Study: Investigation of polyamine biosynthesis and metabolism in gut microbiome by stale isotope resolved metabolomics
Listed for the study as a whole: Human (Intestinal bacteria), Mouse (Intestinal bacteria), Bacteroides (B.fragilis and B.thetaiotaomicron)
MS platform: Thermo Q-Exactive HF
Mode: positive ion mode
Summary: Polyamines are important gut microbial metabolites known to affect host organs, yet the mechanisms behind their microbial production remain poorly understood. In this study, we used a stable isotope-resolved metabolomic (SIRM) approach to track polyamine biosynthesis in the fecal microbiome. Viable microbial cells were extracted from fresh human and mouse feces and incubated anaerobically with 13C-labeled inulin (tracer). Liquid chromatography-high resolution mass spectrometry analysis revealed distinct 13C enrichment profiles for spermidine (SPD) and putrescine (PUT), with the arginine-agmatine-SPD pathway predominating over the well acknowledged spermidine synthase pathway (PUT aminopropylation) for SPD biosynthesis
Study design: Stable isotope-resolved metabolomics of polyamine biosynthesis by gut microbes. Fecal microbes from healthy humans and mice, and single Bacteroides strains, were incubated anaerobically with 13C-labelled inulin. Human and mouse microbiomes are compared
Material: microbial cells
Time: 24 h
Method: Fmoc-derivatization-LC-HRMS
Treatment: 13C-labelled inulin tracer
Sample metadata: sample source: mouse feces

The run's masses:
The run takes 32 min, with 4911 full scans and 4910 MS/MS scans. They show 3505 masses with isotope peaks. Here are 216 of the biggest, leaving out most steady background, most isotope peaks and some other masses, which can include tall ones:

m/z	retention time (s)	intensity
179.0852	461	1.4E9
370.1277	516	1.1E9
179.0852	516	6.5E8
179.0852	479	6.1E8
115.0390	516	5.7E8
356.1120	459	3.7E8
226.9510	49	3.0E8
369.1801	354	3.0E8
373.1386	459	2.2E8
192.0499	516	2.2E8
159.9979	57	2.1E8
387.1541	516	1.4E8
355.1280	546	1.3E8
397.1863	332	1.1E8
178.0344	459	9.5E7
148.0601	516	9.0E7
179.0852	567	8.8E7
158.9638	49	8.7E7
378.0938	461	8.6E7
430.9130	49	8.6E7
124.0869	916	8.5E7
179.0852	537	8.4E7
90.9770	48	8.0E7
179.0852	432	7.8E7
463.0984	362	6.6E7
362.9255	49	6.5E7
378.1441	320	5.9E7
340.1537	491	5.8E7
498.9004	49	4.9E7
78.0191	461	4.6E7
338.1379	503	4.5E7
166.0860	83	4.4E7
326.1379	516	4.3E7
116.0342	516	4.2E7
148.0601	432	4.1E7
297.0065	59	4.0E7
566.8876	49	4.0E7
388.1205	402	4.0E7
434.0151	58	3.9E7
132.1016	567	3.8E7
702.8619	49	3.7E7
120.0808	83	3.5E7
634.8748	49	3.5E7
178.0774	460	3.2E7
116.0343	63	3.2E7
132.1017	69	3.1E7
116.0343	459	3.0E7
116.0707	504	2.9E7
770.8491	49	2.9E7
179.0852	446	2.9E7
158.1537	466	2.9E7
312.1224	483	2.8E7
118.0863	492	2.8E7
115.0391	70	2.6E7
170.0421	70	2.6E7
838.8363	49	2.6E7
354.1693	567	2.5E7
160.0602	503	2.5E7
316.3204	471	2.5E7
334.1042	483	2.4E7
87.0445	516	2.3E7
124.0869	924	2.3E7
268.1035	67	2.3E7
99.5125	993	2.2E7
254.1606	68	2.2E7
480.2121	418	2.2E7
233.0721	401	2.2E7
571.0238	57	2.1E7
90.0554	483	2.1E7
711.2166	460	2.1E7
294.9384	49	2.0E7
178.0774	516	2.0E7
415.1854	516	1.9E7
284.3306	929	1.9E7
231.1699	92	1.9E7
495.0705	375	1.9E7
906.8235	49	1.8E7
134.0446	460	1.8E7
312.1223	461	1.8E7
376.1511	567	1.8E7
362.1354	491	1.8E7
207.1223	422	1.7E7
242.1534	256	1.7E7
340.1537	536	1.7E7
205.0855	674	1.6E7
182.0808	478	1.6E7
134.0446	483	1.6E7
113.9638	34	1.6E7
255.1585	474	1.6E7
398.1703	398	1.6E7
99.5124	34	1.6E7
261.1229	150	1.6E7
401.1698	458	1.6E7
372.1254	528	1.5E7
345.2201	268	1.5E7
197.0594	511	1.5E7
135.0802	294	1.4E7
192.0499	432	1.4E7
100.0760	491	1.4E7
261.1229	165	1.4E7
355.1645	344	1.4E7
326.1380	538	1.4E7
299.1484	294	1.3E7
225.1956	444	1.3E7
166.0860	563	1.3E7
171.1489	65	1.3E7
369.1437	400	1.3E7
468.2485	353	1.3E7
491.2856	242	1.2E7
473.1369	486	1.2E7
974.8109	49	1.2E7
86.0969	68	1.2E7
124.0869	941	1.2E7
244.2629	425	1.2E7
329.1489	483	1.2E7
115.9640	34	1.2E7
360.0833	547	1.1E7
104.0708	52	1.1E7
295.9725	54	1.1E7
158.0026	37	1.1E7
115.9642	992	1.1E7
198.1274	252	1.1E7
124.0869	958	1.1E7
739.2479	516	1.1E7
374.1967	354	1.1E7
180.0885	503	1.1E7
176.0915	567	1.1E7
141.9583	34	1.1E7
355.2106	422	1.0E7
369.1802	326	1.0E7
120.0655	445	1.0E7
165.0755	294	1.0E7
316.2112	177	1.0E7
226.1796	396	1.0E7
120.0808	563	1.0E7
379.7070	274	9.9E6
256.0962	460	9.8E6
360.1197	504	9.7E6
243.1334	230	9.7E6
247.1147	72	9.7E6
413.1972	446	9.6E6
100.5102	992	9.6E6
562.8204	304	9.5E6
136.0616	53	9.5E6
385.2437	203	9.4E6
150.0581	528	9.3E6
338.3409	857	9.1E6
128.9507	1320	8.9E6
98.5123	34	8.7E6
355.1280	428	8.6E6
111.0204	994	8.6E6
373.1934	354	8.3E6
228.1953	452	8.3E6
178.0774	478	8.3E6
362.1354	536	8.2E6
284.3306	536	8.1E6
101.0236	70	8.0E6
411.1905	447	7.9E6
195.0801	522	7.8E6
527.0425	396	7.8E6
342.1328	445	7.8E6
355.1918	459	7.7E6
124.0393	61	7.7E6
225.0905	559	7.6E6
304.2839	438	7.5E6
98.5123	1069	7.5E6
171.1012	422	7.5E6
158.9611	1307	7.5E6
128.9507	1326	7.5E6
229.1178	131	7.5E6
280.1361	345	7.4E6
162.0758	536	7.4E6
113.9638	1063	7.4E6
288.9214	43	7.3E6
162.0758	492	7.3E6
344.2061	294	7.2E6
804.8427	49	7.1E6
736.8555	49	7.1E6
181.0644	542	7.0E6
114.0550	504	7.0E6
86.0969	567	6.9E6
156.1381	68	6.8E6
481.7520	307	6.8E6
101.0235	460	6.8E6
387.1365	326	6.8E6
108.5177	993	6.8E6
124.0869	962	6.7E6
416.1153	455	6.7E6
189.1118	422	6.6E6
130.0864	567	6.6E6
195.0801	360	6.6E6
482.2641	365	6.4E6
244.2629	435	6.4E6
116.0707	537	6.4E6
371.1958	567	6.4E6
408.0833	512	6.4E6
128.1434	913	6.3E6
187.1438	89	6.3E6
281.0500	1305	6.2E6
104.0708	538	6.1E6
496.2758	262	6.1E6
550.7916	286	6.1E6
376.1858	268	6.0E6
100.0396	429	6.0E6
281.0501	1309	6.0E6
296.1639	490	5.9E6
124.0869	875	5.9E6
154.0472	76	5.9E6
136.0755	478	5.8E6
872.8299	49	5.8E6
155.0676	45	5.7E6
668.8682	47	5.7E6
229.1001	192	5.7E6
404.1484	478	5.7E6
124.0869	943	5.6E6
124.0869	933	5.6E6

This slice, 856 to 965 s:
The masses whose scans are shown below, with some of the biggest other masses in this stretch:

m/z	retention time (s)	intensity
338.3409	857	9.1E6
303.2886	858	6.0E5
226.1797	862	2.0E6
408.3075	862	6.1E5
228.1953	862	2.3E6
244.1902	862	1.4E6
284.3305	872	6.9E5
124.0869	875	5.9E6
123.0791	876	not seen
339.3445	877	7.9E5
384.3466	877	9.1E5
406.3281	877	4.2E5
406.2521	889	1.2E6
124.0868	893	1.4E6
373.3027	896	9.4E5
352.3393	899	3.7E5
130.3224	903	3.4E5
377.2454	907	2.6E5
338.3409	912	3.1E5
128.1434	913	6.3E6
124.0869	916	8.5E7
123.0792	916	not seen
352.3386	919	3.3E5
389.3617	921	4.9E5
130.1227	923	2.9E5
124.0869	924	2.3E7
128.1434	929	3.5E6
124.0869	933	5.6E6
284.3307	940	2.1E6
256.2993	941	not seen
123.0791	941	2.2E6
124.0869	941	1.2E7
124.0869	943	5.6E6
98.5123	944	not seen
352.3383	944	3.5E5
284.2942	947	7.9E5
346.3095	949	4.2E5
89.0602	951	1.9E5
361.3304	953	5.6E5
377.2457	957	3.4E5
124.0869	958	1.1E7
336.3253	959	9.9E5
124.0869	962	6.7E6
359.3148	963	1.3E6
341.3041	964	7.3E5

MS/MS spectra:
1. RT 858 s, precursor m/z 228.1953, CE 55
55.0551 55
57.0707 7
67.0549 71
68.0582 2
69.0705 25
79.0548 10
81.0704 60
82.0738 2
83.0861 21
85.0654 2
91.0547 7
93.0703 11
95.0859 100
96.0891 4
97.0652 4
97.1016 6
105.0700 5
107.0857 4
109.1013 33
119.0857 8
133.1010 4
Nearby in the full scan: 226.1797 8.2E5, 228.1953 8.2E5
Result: The ion is C13H26NO2+. Confidence 1.00.
Peak assignments: 55.0551 = C4H7+; 57.0707 = C4H9+; 67.0549 = C5H7+; 69.0705 = C5H9+; 79.0548 = C6H7+; 81.0704 = C6H9+; 83.0861 = C6H11+; 91.0547 = C7H7+; 93.0703 = C7H9+; 95.0859 = C7H11+; 97.0652 = C6H9O+; 97.1016 = C7H13+; 105.0700 = C8H9+; 109.1013 = C8H13+; 119.0857 = C9H11+

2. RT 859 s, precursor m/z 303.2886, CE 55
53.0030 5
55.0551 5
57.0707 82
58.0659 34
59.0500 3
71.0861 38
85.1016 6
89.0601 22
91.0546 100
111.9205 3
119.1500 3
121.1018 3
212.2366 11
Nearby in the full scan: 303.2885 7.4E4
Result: The ion is C18H39O3+.

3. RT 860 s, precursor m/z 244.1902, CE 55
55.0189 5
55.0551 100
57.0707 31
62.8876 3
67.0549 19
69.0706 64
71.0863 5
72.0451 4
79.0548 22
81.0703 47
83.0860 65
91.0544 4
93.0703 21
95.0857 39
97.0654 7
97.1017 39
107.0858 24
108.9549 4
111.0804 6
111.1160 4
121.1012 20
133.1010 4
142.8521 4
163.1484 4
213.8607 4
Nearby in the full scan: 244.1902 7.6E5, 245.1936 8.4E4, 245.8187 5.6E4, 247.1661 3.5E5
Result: The ion is C13H26NO3+. Confidence 1.00.
Peak assignments: 55.0189 = C3H3O+; 55.0551 = C4H7+; 57.0707 = C4H9+; 67.0549 = C5H7+; 69.0706 = C5H9+; 71.0863 = C5H11+; 72.0451 = C3H6NO+; 79.0548 = C6H7+; 81.0703 = C6H9+; 83.0860 = C6H11+; 91.0544 = C7H7+; 93.0703 = C7H9+; 95.0857 = C7H11+; 97.0654 = C6H9O+; 97.1017 = C7H13+; 107.0858 = C8H11+; 111.0804 = C7H11O+; 121.1012 = C9H13+

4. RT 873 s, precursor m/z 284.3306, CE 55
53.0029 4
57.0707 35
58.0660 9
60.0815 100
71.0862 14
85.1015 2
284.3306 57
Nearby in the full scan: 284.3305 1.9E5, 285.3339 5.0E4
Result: C19H42N+; most likely C19H42N as [M]+. No structure assigned. Confidence 1.00. Class: Organonitrogen compounds.
Peak assignments: 57.0707 = C4H9+; 58.0660 = C3H8N+; 60.0815 = C3H10N+; 71.0862 = C5H11+; 284.3306 = C19H42N+ (precursor)

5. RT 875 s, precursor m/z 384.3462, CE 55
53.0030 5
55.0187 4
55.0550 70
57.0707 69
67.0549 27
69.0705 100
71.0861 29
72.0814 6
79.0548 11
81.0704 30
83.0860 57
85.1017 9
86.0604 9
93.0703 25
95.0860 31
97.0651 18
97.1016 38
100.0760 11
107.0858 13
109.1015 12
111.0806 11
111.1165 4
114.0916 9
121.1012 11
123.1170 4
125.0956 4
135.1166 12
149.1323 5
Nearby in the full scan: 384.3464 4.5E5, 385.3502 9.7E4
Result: C23H46NO3+; most likely C23H45NO3 as [M+H]+. No structure assigned. Confidence 0.73.
Peak assignments: 53.0030 = C3HO+; 55.0187 = C3H3O+; 55.0550 = C4H7+; 57.0707 = C4H9+; 67.0549 = C5H7+; 69.0705 = C5H9+; 71.0861 = C5H11+; 72.0814 = C4H10N+; 79.0548 = C6H7+; 81.0704 = C6H9+; 83.0860 = C6H11+; 85.1017 = C6H13+; 86.0604 = C4H8NO+; 93.0703 = C7H9+; 95.0860 = C7H11+; 97.0651 = C6H9O+; 97.1016 = C7H13+; 100.0760 = C5H10NO+; 107.0858 = C8H11+; 109.1015 = C8H13+; 111.0806 = C7H11O+; 111.1165 = C8H15+; 114.0916 = C6H12NO+; 121.1012 = C9H13+; 125.0956 = C8H13O+; 135.1166 = C10H15+; 149.1323 = C11H17+

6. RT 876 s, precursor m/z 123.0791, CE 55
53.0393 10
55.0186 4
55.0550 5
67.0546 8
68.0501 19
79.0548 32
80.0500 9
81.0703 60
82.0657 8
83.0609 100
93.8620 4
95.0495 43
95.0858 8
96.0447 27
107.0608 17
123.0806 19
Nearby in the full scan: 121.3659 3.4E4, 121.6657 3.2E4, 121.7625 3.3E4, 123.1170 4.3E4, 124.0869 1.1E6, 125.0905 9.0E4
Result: Best ion formula, uncertain: C8H11O+.

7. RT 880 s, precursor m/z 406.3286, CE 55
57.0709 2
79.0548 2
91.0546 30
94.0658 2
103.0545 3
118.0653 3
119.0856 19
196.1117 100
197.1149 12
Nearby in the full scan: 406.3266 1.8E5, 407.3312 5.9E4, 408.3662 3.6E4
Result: Appears at about the same time as scan 5, and the two masses fit one molecule, C23H45NO3, as [M+H]+ there and [M+Na]+ here. The ion is then C23H45NNaO3+.

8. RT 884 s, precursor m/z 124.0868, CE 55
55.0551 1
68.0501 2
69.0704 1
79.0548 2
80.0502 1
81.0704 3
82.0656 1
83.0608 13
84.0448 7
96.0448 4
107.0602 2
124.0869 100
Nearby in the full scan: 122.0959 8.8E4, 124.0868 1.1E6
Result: The ion is C6H10N3+. Confidence 1.00. Class: Diazines.
Peak assignments: 55.0551 = C4H7+ loss of C2H3N3; 68.0501 = C4H6N+ loss of C2H4N2; 69.0704 = C5H9+ loss of CHN3; 80.0502 = C5H6N+ loss of CH4N2; 82.0656 = C5H8N+ loss of CH2N2; 83.0608 = C4H7N2+ loss of C2H3N; 107.0602 = C6H7N2+ loss of NH3; 124.0869 = C6H10N3+ (precursor)

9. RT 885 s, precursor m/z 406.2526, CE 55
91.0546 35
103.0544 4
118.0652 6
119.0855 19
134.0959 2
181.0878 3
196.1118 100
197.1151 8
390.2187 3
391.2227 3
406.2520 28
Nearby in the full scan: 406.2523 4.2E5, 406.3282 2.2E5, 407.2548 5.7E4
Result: [M+H]+ of C30H31N, probably diAMS, CC(C)(c1ccccc1)c1ccc(Nc2ccc(C(C)(C)c3ccccc3)cc2)cc1. Confidence 0.83. Class: Benzene and substituted derivatives.
Peak assignments: 91.0546 = C7H7+; 103.0544 = C8H7+; 118.0652 = C8H8N+; 119.0855 = C9H11+; 196.1118 = C14H14N+; 406.2520 = C30H32N+ (precursor)
Possible structures for C30H31N [M+H]+ (probability): diAMS, CC(C)(c1ccccc1)c1ccc(Nc2ccc(C(C)(C)c3ccccc3)cc2)cc1 (0.83); none of these (0.17)

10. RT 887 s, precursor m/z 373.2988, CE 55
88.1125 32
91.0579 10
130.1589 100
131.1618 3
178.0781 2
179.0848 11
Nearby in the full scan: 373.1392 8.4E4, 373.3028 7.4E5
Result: Low-mass fragments fit 130.1589 C8H20N+, 88.1125 C5H14N+. No confident formula. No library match.

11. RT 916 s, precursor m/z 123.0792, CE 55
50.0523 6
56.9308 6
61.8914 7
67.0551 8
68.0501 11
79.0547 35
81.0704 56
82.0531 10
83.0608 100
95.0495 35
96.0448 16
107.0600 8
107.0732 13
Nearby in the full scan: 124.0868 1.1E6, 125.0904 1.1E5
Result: Best ion formula, uncertain: C8H11O+.

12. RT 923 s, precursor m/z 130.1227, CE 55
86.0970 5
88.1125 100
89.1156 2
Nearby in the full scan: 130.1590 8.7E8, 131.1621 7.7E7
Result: C7H16NO+; most likely C7H15NO as [M+H]+. No structure assigned. Confidence 0.73. Class: Carboxylic acids and derivatives. The spectrum may be mixed.
Peak assignments: 86.0970 = C5H12N+ loss of C2H4O; 88.1125 = C5H14N+ loss of C2H2O
Possible structures for C7H15NO [M+H]+ (probability): N-pentylacetamide, CCCCCNC(C)=O (0.11); N-(3-Methylbutyl)acetamide, CC(=O)NCCC(C)C (0.06); none of these (0.83)

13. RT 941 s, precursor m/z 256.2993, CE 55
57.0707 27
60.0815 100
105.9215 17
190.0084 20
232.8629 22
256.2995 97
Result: The ion is C17H38N+. Confidence 1.00.
Peak assignments: 57.0707 = C4H9+; 60.0815 = C3H10N+; 256.2995 = C17H38N+ (precursor)

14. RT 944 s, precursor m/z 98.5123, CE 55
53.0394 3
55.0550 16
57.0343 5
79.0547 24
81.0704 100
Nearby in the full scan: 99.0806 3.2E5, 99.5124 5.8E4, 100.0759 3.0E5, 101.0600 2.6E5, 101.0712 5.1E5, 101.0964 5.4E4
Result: No confident formula. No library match.

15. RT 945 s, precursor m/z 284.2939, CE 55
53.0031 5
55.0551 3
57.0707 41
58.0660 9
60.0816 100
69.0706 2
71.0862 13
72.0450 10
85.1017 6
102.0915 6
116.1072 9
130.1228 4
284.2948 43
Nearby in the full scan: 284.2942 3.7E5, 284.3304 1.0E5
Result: C18H38NO+; most likely C18H37NO as [M+H]+. No structure assigned. This scan alone may not settle the call. Confidence 0.82.
Peak assignments: 57.0707 = C4H9+; 58.0660 = C3H8N+; 60.0816 = C3H10N+; 71.0862 = C5H11+; 72.0450 = C3H6NO+; 85.1017 = C6H13+; 102.0915 = C5H12NO+; 116.1072 = C6H14NO+; 284.2948 = C18H38NO+ (precursor)
Possible structures for C18H37NO [M+H]+ (probability): N-octadecylidenehydroxylamine, CCCCCCCCCCCCCCCCCC=NO (0.16); none of these (0.84)

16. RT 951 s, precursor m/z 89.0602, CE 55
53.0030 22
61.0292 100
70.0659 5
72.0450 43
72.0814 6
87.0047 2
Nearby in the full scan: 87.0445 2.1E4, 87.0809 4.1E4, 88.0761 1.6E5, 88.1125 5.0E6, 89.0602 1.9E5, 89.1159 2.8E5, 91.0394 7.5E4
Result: C4H9O2+; most likely C4H8O2 as [M+H]+. No structure assigned. Confidence 0.79. The spectrum may be mixed.
Peak assignments: 61.0292 = C2H5O2+ loss of C2H4
Possible structures for C4H8O2 [M+H]+ (probability): Ethyl acetate, CCOC(C)=O (0.23); 4-Hydroxy-2-butanone, CC(=O)CCO (0.06); Acetoin, CC(=O)C(C)O (0.04); none of these (0.67)

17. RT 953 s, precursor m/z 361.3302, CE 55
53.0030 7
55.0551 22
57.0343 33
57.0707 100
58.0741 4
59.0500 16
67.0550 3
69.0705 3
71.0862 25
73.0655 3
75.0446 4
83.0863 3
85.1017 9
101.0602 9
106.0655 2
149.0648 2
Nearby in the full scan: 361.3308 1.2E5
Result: C21H45O4+; most likely C21H44O4 as [M+H]+. No structure assigned. Confidence 0.98. Class: Glycerolipids.
Peak assignments: 53.0030 = C3HO+; 55.0551 = C4H7+; 57.0343 = C3H5O+; 57.0707 = C4H9+; 59.0500 = C3H7O+; 71.0862 = C5H11+; 75.0446 = C3H7O2+; 85.1017 = C6H13+; 101.0602 = C5H9O2+
Possible structures for C21H44O4 [M+H]+ (probability): 1-hexadecoxy-3-(2-hydroxyethoxy)propan-2-ol, CCCCCCCCCCCCCCCCOCC(O)COCCO (0.44); 3-(2-hexadecoxyethoxy)propane-1,2-diol, CCCCCCCCCCCCCCCCOCCOCC(O)CO (0.06); CCCCCCCCCCCCCCCCOCC(CO)OCCO (in silico) (0.03); none of these (0.47)

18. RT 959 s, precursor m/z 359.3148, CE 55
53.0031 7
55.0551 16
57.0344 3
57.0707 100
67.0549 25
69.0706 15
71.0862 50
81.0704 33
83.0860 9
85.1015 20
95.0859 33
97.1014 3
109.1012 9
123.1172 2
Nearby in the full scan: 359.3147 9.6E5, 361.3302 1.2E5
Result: [M+H]+ of MG 18:0, C21H42O4. Confidence 0.93.
Peak assignments: 53.0031 = C3HO+; 55.0551 = C4H7+; 57.0707 = C4H9+; 67.0549 = C5H7+; 69.0706 = C5H9+; 71.0862 = C5H11+; 81.0704 = C6H9+; 83.0860 = C6H11+; 85.1015 = C6H13+; 95.0859 = C7H11+; 109.1012 = C8H13+

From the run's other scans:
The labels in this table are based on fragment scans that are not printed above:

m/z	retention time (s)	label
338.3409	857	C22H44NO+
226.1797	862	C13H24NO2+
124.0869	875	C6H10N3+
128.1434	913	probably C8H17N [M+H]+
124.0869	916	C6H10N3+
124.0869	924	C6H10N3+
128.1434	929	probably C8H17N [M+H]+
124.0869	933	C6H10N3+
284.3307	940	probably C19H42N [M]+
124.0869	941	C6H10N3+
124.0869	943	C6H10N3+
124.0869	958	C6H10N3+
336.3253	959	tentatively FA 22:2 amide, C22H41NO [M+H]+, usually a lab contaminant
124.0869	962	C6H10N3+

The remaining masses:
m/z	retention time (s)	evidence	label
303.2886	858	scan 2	probably C18H39O3+
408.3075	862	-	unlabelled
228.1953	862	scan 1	C13H26NO2+
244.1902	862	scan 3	C13H26NO3+
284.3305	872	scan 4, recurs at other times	probably C19H42N [M]+ (perhaps background, or a peak's tail)
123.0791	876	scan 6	tentatively C8H11O+ (not in the survey scan, so doubtful)
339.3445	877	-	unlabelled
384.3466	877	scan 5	probably C23H45NO3 [M+H]+
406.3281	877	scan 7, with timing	probably [M+Na]+ of the molecule that gives 384.3466 (C23H45NO3)
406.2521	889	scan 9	likely diAMS, C30H31N [M+H]+, usually a lab contaminant
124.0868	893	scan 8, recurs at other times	C6H10N3+ (perhaps background, or a peak's tail)
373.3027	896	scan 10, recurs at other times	unlabelled (perhaps background, or a peak's tail)
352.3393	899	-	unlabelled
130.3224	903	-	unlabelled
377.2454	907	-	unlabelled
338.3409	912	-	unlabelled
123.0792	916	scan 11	tentatively C8H11O+ (not in the survey scan, so doubtful)
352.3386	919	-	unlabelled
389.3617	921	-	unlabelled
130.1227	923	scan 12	probably C7H15NO [M+H]+ (the spectrum may be mixed)
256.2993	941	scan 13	C17H38N+ (not in the survey scan, so doubtful)
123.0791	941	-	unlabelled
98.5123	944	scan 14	unlabelled
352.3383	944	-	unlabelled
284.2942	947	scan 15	probably C18H37NO [M+H]+
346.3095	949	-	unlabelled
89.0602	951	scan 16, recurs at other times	probably C4H8O2 [M+H]+ (the spectrum may be mixed) (perhaps background, or a peak's tail)
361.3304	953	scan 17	probably C21H44O4 [M+H]+
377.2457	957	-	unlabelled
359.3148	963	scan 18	MG 18:0, C21H42O4 [M+H]+
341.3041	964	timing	probably [M+H-H2O]+ of the molecule that gives 359.3148 (MG 18:0)

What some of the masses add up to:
- At 877 s, 2 masses probably come from one molecule, C23H45NO3: 384.3466 [M+H]+ and 406.3281 [M+Na]+.
- At 963 s, 2 masses probably come from one molecule, MG 18:0 (C21H42O4): 359.3148 [M+H]+ and 341.3041 [M+H-H2O]+.